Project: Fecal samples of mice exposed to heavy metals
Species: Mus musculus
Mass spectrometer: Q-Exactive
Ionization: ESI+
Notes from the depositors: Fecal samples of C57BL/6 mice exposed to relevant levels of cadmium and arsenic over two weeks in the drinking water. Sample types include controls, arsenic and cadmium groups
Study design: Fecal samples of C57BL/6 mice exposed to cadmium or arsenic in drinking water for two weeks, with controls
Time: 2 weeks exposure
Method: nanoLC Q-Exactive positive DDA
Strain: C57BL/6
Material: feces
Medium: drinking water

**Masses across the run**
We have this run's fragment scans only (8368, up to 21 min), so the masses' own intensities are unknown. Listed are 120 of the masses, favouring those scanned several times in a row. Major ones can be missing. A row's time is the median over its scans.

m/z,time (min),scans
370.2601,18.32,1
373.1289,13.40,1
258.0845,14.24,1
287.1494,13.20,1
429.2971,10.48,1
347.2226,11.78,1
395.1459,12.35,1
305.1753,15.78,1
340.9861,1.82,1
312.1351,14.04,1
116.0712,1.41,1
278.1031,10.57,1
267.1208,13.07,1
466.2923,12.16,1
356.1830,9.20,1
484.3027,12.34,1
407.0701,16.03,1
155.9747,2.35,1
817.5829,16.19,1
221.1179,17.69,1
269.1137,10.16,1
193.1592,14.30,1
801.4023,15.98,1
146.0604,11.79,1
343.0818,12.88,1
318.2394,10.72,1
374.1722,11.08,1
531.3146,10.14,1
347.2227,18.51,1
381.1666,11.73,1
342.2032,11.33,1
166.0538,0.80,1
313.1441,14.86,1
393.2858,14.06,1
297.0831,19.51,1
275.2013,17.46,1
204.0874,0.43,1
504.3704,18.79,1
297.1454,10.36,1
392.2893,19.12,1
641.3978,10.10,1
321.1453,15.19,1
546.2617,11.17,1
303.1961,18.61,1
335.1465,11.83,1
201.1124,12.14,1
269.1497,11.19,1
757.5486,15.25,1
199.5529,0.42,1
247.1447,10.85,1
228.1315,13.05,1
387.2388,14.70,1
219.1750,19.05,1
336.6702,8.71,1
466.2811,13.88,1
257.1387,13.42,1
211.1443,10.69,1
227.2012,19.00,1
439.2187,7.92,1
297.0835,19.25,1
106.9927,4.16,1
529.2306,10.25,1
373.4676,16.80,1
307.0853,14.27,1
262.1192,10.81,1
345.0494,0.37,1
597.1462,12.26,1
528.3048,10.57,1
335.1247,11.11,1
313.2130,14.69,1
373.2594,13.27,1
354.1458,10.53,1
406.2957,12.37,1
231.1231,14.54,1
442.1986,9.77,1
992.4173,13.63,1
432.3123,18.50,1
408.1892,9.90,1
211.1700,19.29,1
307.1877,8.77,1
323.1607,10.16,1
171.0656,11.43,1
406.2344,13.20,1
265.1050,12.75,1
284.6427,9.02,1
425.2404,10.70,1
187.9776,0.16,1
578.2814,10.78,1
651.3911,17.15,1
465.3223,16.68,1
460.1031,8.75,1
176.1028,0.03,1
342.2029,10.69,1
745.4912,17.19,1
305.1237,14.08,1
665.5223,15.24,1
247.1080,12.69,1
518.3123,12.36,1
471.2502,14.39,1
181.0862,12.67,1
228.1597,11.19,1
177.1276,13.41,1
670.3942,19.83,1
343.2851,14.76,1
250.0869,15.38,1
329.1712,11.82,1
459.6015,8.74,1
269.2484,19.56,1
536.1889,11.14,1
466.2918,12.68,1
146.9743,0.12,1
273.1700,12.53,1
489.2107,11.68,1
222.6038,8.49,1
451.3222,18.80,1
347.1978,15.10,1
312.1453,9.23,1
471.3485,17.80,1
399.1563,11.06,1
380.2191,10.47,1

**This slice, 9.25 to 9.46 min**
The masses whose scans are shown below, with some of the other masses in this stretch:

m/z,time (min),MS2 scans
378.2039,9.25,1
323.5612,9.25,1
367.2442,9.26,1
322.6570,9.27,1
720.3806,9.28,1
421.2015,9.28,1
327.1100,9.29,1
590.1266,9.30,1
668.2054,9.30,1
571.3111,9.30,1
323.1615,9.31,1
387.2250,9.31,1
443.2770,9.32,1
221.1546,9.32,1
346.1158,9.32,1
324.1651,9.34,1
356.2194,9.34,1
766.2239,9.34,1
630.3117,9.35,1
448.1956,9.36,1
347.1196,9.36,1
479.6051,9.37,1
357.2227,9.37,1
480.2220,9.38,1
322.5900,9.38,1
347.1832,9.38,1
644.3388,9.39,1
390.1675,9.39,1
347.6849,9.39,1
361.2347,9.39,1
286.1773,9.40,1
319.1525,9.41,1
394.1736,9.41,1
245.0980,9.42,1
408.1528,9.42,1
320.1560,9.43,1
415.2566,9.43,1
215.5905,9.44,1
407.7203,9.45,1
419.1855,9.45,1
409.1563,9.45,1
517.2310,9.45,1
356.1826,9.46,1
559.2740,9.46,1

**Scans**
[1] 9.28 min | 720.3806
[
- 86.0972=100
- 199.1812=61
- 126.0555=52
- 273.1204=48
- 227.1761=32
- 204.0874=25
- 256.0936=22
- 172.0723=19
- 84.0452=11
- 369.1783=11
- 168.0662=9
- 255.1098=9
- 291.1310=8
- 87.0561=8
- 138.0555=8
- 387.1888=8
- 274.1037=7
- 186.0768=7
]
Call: Ion C30H54N7O13+, likely [M+H]+ of C30H53N7O13; structure open. Likely class: Polypeptides.
Peaks: 84.0452: C4H6NO+ | 86.0972: C5H12N+ | 87.0561: C3H7N2O+ | 126.0555: C6H8NO2+ | 138.0555: C7H8NO2+ | 168.0662: C8H10NO3+ | 172.0723: C6H10N3O3+ | 186.0768: C8H12NO4+ | 199.1812: C11H23N2O+ | 204.0874: C8H14NO5+ | 227.1761: C12H23N2O2+ | 256.0936: C10H14N3O5+ | 291.1310: C10H19N4O6+

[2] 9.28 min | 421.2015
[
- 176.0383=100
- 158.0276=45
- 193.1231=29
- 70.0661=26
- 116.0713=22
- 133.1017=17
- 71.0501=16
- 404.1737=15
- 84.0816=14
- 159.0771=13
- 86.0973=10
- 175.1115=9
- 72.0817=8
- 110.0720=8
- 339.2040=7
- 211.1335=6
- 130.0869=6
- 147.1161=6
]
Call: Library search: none. Formula: undetermined. Low-mass fragments fit 159.0771 C6H11N2O3+, 133.1017 C10H13+, 130.0869 C6H12NO2+, 116.0713 C5H10NO2+, 110.0720 C5H8N3+, 86.0973 C5H12N+, 84.0816 C5H10N+, 72.0817 C4H10N+, 71.0501 C4H7O+, 70.0661 C4H8N+. Possible markers: 70.0661 (proline immonium).

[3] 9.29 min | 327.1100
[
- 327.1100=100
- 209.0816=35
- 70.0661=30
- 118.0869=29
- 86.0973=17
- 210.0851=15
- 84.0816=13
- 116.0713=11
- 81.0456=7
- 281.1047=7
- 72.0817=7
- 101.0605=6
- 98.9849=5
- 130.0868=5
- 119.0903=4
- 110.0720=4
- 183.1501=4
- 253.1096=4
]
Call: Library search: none. Candidate ion formulas, none certain: C16H15N4O4+ 0.58. Top candidate: [M+H]+ of C16H14N4O4. Under C16H15N4O4+: fragment formulas: 281.1047 C15H13N4O2+, 253.1096 C14H13N4O+, 110.0720 C5H8N3+, 101.0605 C5H9O2+, 81.0456 C4H5N2+, 70.0661 C4H8N+. Mass differences fit CH2O2 to 281.1047, C2H2O3 to 253.1096.

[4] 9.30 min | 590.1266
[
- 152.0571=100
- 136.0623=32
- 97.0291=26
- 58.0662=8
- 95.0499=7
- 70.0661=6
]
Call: Ion C19H25N7O13P+, likely [M+H]+ of C19H24N7O13P; structure open.
Candidates for C19H24N7O13P [M+H]+, with the chance of each: Nc1nc2c(ncn2C2OC(CO)C(OP(=O)(O)OCC3OC(n4ccc(=O)[nH]c4=O)C(O)C3O)C2O)c(=O)[nH]1, p=12% | N=c1nc(O)c2ncn(C3OC(COP(=O)(O)OC4C(O)C(CO)OC4n4ccc(O)nc4=O)C(O)C3O)c2[nH]1, p=10% | Nc1nc2c(ncn2C2OC(COP(=O)(O)OC3C(CO)OC(n4ccc(=O)[nH]c4=O)C3O)C(O)C2O)c(=O)[nH]1, p=4% | other, p=74%
Peaks: 58.0662: C3H8N+ | 70.0661: C4H8N+ | 95.0499: C6H7O+ | 97.0291: C5H5O2+ | 136.0623: C5H6N5+

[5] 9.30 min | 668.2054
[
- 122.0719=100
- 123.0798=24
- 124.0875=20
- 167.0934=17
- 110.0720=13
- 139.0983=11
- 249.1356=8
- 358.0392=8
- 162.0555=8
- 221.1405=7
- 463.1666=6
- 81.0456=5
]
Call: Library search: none. Formula: undetermined. Low-mass fragments fit 139.0983 C6H11N4+, 124.0875 C6H10N3+, 122.0719 C6H8N3+, 110.0720 C5H8N3+, 81.0456 C4H5N2+.

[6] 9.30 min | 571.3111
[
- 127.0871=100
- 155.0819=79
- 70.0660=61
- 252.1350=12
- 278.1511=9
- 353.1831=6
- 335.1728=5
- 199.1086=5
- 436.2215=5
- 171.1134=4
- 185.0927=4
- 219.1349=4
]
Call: Ion C25H43N6O9+, likely [M+H]+ of C25H42N6O9; structure open. Likely class: Polypeptides.
Candidates for C25H42N6O9 [M+H]+, with the chance of each: CC(C)C(NC(=O)C(NC(=O)C(NC(=O)C1CCCN1C(=O)C1CCCN1C(=O)CN)C(C)O)C(C)O)C(=O)O (in silico), p=15% | other, p=85%
Peaks: 70.0660: C4H8N+ | 127.0871: C6H11N2O+ | 155.0819: C7H11N2O2+ | 171.1134: C8H15N2O2+ | 185.0927: C8H13N2O3+ | 199.1086: C9H15N2O3+ | 219.1349: C9H19N2O4+ | 252.1350: C12H18N3O3+ | 278.1511: C14H20N3O3+ | 436.2215: C20H30N5O6+

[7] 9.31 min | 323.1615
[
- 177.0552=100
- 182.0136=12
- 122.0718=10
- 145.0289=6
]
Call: Ion C16H23N2O5+, likely [M+H]+ of C16H22N2O5; structure open. Likely class: Cinnamic acids and derivatives.
Candidates for C16H22N2O5 [M+H]+, with the chance of each: Feruloyl lysine, COc1cc(C=CC(=O)NCCCCC(N)C(=O)O)ccc1O (in silico), p=12% | COc1cc(C=CC(=O)NC(CCCCN)C(=O)O)ccc1O (in silico), p=3% | other, p=85%
Peaks: 145.0289: C9H5O2+ | 177.0552: C10H9O3+

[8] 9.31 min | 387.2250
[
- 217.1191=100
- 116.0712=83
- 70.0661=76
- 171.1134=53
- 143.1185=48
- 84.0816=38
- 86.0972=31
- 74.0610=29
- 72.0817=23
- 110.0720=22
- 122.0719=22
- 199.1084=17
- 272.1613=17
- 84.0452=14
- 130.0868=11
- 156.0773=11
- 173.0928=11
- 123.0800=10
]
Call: Ion C17H31N4O6+, likely [M+H]+ of C17H30N4O6; structure open.
Peaks: 70.0661: C4H8N+ | 72.0817: C4H10N+ | 74.0610: C3H8NO+ | 84.0452: C4H6NO+ | 84.0816: C5H10N+ | 86.0972: C5H12N+ | 110.0720: C5H8N3+ | 116.0712: C5H10NO2+ | 122.0719: C6H8N3+ | 130.0868: C6H12NO2+ | 143.1185: C7H15N2O+ | 156.0773: C6H10N3O2+ | 171.1134: C8H15N2O2+ | 173.0928: C7H13N2O3+ | 199.1084: C9H15N2O3+ | 217.1191: C9H17N2O4+ | 272.1613: C12H22N3O4+

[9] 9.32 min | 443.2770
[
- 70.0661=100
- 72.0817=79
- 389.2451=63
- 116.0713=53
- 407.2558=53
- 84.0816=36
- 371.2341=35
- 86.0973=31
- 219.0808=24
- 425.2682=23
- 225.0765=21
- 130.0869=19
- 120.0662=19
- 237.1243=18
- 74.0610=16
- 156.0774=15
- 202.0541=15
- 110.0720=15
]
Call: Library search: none. Candidate ion formulas, none certain: C22H39N2O7+ 0.75. Top candidate: [M+H]+ of C22H38N2O7. Under C22H39N2O7+: assigned ions: 425.2682 C22H37N2O6+, 407.2558 C22H35N2O5+, 389.2451 C22H33N2O4+, 371.2341 C22H31N2O3+, 237.1243 C12H17N2O3+, 225.0765 C11H13O5+, 219.0808 C16H11O+, 130.0869 C6H12NO2+, 120.0662 C4H10NO3+, 116.0713 C5H10NO2+, 86.0973 C5H12N+, 84.0816 C5H10N+, 74.0610 C3H8NO+, 72.0817 C4H10N+, 70.0661 C4H8N+. Mass differences fit H2O to 425.2682, 2 H2O to 407.2558, 3 H2O to 389.2451.

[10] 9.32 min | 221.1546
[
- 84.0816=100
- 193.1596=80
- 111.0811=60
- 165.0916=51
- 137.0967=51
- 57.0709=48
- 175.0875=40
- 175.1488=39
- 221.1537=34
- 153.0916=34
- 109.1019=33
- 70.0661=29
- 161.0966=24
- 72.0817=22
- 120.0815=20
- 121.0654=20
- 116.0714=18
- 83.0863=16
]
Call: The ion at 111.0811 would be the monomer if this is a proton-bound dimer. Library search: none. Formula: undetermined. Mass differences fit CO to 193.1596, CH2O2 to 175.1488, C4H8 to 165.0916, C5H8 to 153.0916. Low-mass fragments fit 121.0654 C8H9O+, 111.0811 C7H11O+, 109.1019 C8H13+, 84.0816 C5H10N+, 83.0863 C6H11+, 72.0817 C4H10N+, 70.0661 C4H8N+, 57.0709 C4H9+. Possible markers: 84.0816 (lysine or pipecolate immonium), 70.0661 (proline immonium).

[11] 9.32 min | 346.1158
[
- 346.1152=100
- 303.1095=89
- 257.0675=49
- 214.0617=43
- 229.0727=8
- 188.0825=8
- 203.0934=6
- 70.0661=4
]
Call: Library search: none. Formula: undetermined.

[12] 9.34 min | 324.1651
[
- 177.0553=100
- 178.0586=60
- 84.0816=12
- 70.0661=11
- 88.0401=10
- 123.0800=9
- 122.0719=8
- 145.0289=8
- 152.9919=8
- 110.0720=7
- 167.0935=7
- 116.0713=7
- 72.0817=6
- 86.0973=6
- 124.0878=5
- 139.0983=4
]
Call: Tentative composition C16H23N2O5+. The selected precursor is its M+1 isotope peak.

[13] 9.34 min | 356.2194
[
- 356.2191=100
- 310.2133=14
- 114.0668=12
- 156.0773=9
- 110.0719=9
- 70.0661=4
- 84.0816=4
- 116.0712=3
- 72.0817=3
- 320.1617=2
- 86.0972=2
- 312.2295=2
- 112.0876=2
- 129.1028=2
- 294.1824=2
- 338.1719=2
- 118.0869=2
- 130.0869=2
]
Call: Tentative composition C17H30N3O5+. This ion alone may not settle the call.
Peaks: 70.0661: C4H8N+ | 72.0817: C4H10N+ | 84.0816: C5H10N+ | 86.0972: C5H12N+ | 110.0719: C5H8N3+ | 112.0876: C5H10N3+ | 114.0668: C4H8N3O+ | 118.0869: C5H12NO2+ | 129.1028: C6H13N2O+ | 130.0869: C6H12NO2+ | 156.0773: C6H10N3O2+ | 294.1824: C15H24N3O3+ (C2H6O2 lost) | 310.2133: C16H28N3O3+ (CH2O2 lost) | 312.2295: C16H30N3O3+ (CO2 lost) | 356.2191: C17H30N3O5+ (precursor)

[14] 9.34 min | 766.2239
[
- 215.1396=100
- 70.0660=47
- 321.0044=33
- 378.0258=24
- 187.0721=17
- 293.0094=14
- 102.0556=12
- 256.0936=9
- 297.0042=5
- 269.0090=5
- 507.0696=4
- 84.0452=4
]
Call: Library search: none. Formula: undetermined. Low-mass fragments fit 102.0556 C4H8NO2+, 70.0660 C4H8N+. Possible markers: 70.0660 (proline immonium).

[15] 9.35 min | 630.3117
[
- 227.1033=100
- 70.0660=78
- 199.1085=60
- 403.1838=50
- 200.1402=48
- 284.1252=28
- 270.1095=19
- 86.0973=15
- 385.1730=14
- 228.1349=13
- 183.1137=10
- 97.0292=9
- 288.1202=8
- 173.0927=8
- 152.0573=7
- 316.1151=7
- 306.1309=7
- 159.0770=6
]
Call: Ion C26H44N7O11+, likely [M+H]+ of C26H43N7O11; structure open. Likely class: Polypeptides.
Peaks: 70.0660: C4H8N+ | 86.0973: C5H12N+ | 97.0292: C5H5O2+ | 152.0573: C5H6N5O+ | 159.0770: C6H11N2O3+ | 173.0927: C7H13N2O3+ | 183.1137: C9H15N2O2+ | 199.1085: C9H15N2O3+ | 200.1402: C9H18N3O2+ | 227.1033: C10H15N2O4+ | 228.1349: C10H18N3O3+ | 270.1095: C11H16N3O5+ | 284.1252: C12H18N3O5+ | 288.1202: C11H18N3O6+ | 403.1838: C16H27N4O8+

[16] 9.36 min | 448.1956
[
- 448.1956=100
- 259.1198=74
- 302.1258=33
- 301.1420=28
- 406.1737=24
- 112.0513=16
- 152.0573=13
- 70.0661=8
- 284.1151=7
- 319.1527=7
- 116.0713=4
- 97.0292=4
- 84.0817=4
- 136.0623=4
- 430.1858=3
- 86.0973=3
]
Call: Ion C19H26N7O6+, likely [M+H]+ of C19H25N7O6; structure open. Likely class: Carboxylic acids and derivatives.
Candidates for C19H25N7O6 [M+H]+, with the chance of each: NC1=NC2NCC(CNc3ccc(C(=O)NC(CCC(=O)O)C(=O)O)cc3)NC2C(=O)N1, p=14% | NC1(CNc2ccc(C(=O)NC(CCC(=O)O)C(=O)O)cc2)NC(=O)C2=C(NCCN2)N1, p=3% | other, p=83%
Peaks: 70.0661: C4H8N+ | 84.0817: C5H10N+ | 86.0973: C5H12N+ | 97.0292: C5H5O2+ | 112.0513: C4H6N3O+ | 116.0713: C5H10NO2+ | 136.0623: C5H6N5+ | 152.0573: C5H6N5O+ | 302.1258: C14H16N5O3+ | 319.1527: C14H19N6O3+ | 406.1737: C18H24N5O6+ (CH2N2 lost) | 430.1858: C19H24N7O5+ (H2O lost) | 448.1956: C19H26N7O6+ (precursor)

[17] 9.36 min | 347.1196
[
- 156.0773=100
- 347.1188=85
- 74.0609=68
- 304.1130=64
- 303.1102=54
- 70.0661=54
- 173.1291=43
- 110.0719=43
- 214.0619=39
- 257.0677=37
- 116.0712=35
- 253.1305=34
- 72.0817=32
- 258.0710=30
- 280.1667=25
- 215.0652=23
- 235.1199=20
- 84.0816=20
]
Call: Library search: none. Formula: undetermined. Low-mass fragments fit 156.0773 C6H10N3O2+, 116.0712 C5H10NO2+, 110.0719 C5H8N3+, 84.0816 C5H10N+, 74.0609 C3H8NO+, 72.0817 C4H10N+, 70.0661 C4H8N+. Possible markers: 110.0719 (histidine immonium), 84.0816 (lysine or pipecolate immonium), 70.0661 (proline immonium).

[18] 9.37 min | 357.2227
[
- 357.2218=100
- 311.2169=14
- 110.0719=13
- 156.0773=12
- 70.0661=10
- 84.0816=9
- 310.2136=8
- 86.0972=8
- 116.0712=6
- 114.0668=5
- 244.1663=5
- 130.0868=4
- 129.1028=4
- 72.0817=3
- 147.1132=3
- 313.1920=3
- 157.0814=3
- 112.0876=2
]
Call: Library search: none. Formula: undetermined. Mass differences fit CH2O2 to 311.2169. Low-mass fragments fit 156.0773 C6H10N3O2+, 147.1132 C6H15N2O2+, 130.0868 C6H12NO2+, 129.1028 C6H13N2O+, 116.0712 C5H10NO2+, 114.0668 C4H8N3O+, 112.0876 C5H10N3+, 110.0719 C5H8N3+, 86.0972 C5H12N+, 84.0816 C5H10N+, 72.0817 C4H10N+, 70.0661 C4H8N+. Possible markers: 110.0719 (histidine immonium), 86.0972 (leucine or isoleucine immonium), 84.0816 (lysine or pipecolate immonium).

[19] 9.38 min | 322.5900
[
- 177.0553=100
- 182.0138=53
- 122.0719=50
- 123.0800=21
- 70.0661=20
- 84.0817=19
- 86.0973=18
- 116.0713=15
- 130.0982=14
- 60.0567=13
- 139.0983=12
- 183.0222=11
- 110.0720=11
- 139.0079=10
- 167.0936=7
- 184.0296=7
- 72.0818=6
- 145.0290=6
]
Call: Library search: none. Formula: undetermined. Low-mass fragments fit 122.0719 C6H8N3+, 116.0713 C5H10NO2+, 110.0720 C5H8N3+, 86.0973 C5H12N+, 84.0817 C5H10N+, 72.0818 C4H10N+, 70.0661 C4H8N+. Possible markers: 86.0973 (leucine or isoleucine immonium), 84.0817 (lysine or pipecolate immonium), 70.0661 (proline immonium).

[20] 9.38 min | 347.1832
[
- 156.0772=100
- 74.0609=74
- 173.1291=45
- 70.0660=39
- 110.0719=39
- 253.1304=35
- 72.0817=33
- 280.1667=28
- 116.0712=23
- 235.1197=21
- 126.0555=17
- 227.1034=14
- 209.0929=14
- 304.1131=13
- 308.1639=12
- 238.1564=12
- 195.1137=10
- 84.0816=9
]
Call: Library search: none. Candidate ion formulas, none certain: C16H23N6O3+ 0.18. Low-mass fragments fit 156.0772 C6H10N3O2+, 126.0555 C6H8NO2+, 116.0712 C5H10NO2+, 110.0719 C5H8N3+, 84.0816 C5H10N+, 74.0609 C3H8NO+, 72.0817 C4H10N+, 70.0660 C4H8N+. Possible markers: 110.0719 (histidine immonium), 70.0660 (proline immonium).

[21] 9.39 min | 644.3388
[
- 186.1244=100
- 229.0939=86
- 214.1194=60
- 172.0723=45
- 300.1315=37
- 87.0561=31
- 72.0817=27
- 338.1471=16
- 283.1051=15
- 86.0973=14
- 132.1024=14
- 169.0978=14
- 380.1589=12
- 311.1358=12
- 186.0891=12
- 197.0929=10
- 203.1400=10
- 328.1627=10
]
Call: Ion C26H46N9O10+, likely [M+H]+ of C26H45N9O10; structure open. Likely class: Carboxylic acids and derivatives.
Peaks: 72.0817: C4H10N+ | 86.0973: C5H12N+ | 87.0561: C3H7N2O+ | 132.1024: C6H14NO2+ | 169.0978: C8H13N2O2+ | 172.0723: C6H10N3O3+ | 186.0891: C7H12N3O3+ | 186.1244: C8H16N3O2+ | 197.0929: C9H13N2O3+ | 203.1400: C9H19N2O3+ | 214.1194: C9H16N3O3+

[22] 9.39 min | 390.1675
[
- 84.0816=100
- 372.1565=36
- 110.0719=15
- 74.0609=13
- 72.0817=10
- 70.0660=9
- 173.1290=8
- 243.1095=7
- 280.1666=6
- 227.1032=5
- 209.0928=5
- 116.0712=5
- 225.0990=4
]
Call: Tentative composition C19H24N3O6+. This scan alone may not settle the call.
Peaks: 70.0660: C4H8N+ | 72.0817: C4H10N+ | 74.0609: C3H8NO+ | 84.0816: C5H10N+ | 110.0719: C5H8N3+ | 116.0712: C5H10NO2+ | 173.1290: C8H17N2O2+ | 209.0928: C10H13N2O3+ | 227.1032: C10H15N2O4+ | 372.1565: C19H22N3O5+ (H2O lost)

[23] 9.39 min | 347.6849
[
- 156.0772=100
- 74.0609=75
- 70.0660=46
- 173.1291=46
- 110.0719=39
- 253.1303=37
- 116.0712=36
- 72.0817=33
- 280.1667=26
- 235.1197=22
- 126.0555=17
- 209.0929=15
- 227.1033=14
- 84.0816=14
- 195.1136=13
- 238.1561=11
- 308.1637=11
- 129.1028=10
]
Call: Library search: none. Formula: undetermined. Low-mass fragments fit 126.0555 C6H8NO2+, 116.0712 C5H10NO2+, 110.0719 C5H8N3+, 84.0816 C5H10N+, 74.0609 C3H8NO+, 72.0817 C4H10N+, 70.0660 C4H8N+. Possible markers: 110.0719 (histidine immonium), 70.0660 (proline immonium).

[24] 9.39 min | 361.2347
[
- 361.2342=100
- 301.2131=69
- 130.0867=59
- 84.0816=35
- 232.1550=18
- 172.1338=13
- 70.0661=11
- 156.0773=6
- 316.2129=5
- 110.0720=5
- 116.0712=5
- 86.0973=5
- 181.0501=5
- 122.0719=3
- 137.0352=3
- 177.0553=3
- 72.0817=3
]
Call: Ion C17H33N2O6+, likely [M+H]+ of C17H32N2O6; structure open.
Peaks: 70.0661: C4H8N+ | 72.0817: C4H10N+ | 84.0816: C5H10N+ | 86.0973: C5H12N+ | 116.0712: C5H10NO2+ | 130.0867: C6H12NO2+ | 137.0352: C6H5N2O2+ | 172.1338: C9H18NO2+ | 177.0553: C10H9O3+ | 181.0501: C9H9O4+ | 232.1550: C11H22NO4+ | 301.2131: C15H29N2O4+ (C2H4O2 lost) | 316.2129: C16H30NO5+ (CH3NO lost) | 361.2342: C17H33N2O6+ (precursor)

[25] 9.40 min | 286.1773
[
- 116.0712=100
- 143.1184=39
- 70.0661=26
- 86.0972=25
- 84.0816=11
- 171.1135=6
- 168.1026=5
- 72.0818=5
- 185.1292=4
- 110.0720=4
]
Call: Ion C13H24N3O4+, likely [M+H]+ of C13H23N3O4; structure open. Likely class: Carboxylic acids and derivatives.
Candidates for C13H23N3O4 [M+H]+, with the chance of each: Ala-Val-Pro, CC(N)C(=O)NC(C(=O)N1CCCC1C(=O)O)C(C)C, p=51% | Val-Ala-Pro, CC(NC(=O)C(N)C(C)C)C(=O)N1CCCC1C(=O)O, p=4% | CC(C)CC(N)C(=O)NCC(=O)N1CCCC1C(=O)O, p=4% | other, p=41%
Peaks: 70.0661: C4H8N+ | 72.0818: C4H10N+ | 84.0816: C5H10N+ | 86.0972: C5H12N+ | 110.0720: C5H8N3+ | 116.0712: C5H10NO2+ | 143.1184: C7H15N2O+ | 168.1026: C9H14NO2+ | 171.1135: C8H15N2O2+ | 185.1292: C9H17N2O2+

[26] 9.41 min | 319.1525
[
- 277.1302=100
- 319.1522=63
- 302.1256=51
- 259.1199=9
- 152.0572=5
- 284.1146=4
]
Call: Tentative composition C14H19N6O3+.
Peaks: 152.0572: C5H6N5O+ | 259.1199: C13H15N4O2+ (CH4N2O lost) | 277.1302: C13H17N4O3+ (CH2N2 lost) | 284.1146: C14H14N5O2+ (H2O + NH3 lost) | 302.1256: C14H16N5O3+ (NH3 lost) | 319.1522: C14H19N6O3+ (precursor)

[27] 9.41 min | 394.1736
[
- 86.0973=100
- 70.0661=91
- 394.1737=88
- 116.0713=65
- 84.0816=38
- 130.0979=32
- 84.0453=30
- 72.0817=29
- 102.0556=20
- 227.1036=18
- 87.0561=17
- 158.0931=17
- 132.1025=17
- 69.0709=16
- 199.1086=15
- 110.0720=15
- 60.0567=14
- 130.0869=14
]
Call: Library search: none. Candidate ion formulas, none certain: C17H24N5O6+ 0.60. Top candidate: [M+H]+ of C17H23N5O6. Under C17H24N5O6+: fragment formulas: 227.1036 C10H15N2O4+, 199.1086 C9H15N2O3+, 158.0931 C6H12N3O2+, 132.1025 C6H14NO2+, 130.0979 C5H12N3O+, 130.0869 C6H12NO2+, 116.0713 C5H10NO2+, 110.0720 C5H8N3+, 102.0556 C4H8NO2+, 87.0561 C3H7N2O+, 86.0973 C5H12N+, 84.0816 C5H10N+, 84.0453 C4H6NO+, 72.0817 C4H10N+, 70.0661 C4H8N+, 69.0709 C5H9+.

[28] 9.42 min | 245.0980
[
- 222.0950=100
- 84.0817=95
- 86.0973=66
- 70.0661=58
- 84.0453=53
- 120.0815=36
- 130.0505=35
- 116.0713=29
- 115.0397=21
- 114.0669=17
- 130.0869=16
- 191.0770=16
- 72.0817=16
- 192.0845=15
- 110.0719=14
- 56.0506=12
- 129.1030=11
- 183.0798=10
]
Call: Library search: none. Formula: undetermined. Low-mass fragments fit 130.0869 C6H12NO2+, 130.0505 C5H8NO3+, 129.1030 C6H13N2O+, 120.0815 C8H10N+, 116.0713 C5H10NO2+, 115.0397 C5H7O3+, 86.0973 C5H12N+, 84.0817 C5H10N+, 84.0453 C4H6NO+, 72.0817 C4H10N+, 70.0661 C4H8N+, 56.0506 C3H6N+. Possible markers: 120.0815 (phenylalanine immonium), 86.0973 (leucine or isoleucine immonium), 84.0817 (lysine or pipecolate immonium).

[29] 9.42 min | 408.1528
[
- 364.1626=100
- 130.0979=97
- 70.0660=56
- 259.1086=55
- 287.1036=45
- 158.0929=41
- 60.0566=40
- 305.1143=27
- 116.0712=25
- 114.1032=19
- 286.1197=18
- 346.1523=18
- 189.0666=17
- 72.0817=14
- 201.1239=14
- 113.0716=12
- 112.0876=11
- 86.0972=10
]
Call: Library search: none. Candidate ion formulas, none certain: C17H22N5O7+ 0.23. Mass differences fit CO2 to 364.1626. Low-mass fragments fit 158.0929 C6H12N3O2+, 130.0979 C5H12N3O+, 116.0712 C5H10NO2+, 114.1032 C5H12N3+, 113.0716 C5H9N2O+, 112.0876 C5H10N3+, 86.0972 C5H12N+, 72.0817 C4H10N+, 70.0660 C4H8N+. Possible markers: 70.0660 (proline immonium).

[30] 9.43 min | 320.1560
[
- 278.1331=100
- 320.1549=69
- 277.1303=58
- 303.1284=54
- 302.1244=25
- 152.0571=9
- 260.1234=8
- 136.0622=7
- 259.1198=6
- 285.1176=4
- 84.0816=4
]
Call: Tentative composition C14H19N6O3+. The selected precursor is its M+1 isotope peak.

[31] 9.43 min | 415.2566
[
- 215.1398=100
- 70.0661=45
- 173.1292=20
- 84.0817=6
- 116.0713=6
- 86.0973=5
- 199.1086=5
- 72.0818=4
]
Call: Ion C19H35N4O6+, likely [M+H]+ of C19H34N4O6; structure open. Likely class: Polypeptides.
Candidates for C19H34N4O6 [M+H]+, with the chance of each: CCC(C)C(NC(=O)C(N)CO)C(=O)N1CCCC1C(=O)NC(C(=O)O)C(C)C (in silico), p=8% | CC(C)CC(NC(=O)C(N)CO)C(=O)N1CCCC1C(=O)NC(C(=O)O)C(C)C (in silico), p=4% | other, p=88%
Peaks: 70.0661: C4H8N+ | 72.0818: C4H10N+ | 84.0817: C5H10N+ | 86.0973: C5H12N+ | 116.0713: C5H10NO2+ | 173.1292: C8H17N2O2+ | 199.1086: C9H15N2O3+ | 215.1398: C10H19N2O3+

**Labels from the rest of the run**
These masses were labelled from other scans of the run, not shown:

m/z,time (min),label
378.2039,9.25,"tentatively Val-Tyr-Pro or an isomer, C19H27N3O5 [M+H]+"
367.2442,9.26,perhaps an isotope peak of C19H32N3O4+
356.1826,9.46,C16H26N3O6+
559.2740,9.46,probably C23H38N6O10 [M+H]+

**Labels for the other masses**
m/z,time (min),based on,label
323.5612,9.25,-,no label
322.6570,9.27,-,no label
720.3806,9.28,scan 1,probably C30H53N7O13 [M+H]+
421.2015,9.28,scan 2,no label
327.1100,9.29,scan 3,no label
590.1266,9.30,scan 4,probably C19H24N7O13P [M+H]+
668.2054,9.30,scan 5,no label
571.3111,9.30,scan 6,probably C25H42N6O9 [M+H]+
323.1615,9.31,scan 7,probably C16H22N2O5 [M+H]+
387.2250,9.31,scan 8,probably C17H30N4O6 [M+H]+
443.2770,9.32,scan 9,no label
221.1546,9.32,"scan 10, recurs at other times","no label (perhaps background, or a peak's tail)"
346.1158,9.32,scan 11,no label
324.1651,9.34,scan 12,perhaps an isotope peak of C16H23N2O5+
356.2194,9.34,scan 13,tentatively C17H30N3O5+
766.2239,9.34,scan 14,no label
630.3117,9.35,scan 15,probably C26H43N7O11 [M+H]+
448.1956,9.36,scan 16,probably C19H25N7O6 [M+H]+
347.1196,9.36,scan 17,no label
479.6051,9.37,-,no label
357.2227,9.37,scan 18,no label
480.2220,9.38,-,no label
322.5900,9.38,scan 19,no label
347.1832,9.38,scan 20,no label
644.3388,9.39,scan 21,probably C26H45N9O10 [M+H]+
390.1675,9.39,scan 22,tentatively C19H24N3O6+
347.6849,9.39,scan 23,no label
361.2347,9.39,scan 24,probably C17H32N2O6 [M+H]+
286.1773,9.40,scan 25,probably C13H23N3O4 [M+H]+
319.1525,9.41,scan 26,tentatively C14H19N6O3+
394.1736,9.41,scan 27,no label
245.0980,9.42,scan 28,no label
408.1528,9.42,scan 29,no label
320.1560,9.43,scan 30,perhaps an isotope peak of C14H19N6O3+
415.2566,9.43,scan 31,probably C19H34N4O6 [M+H]+
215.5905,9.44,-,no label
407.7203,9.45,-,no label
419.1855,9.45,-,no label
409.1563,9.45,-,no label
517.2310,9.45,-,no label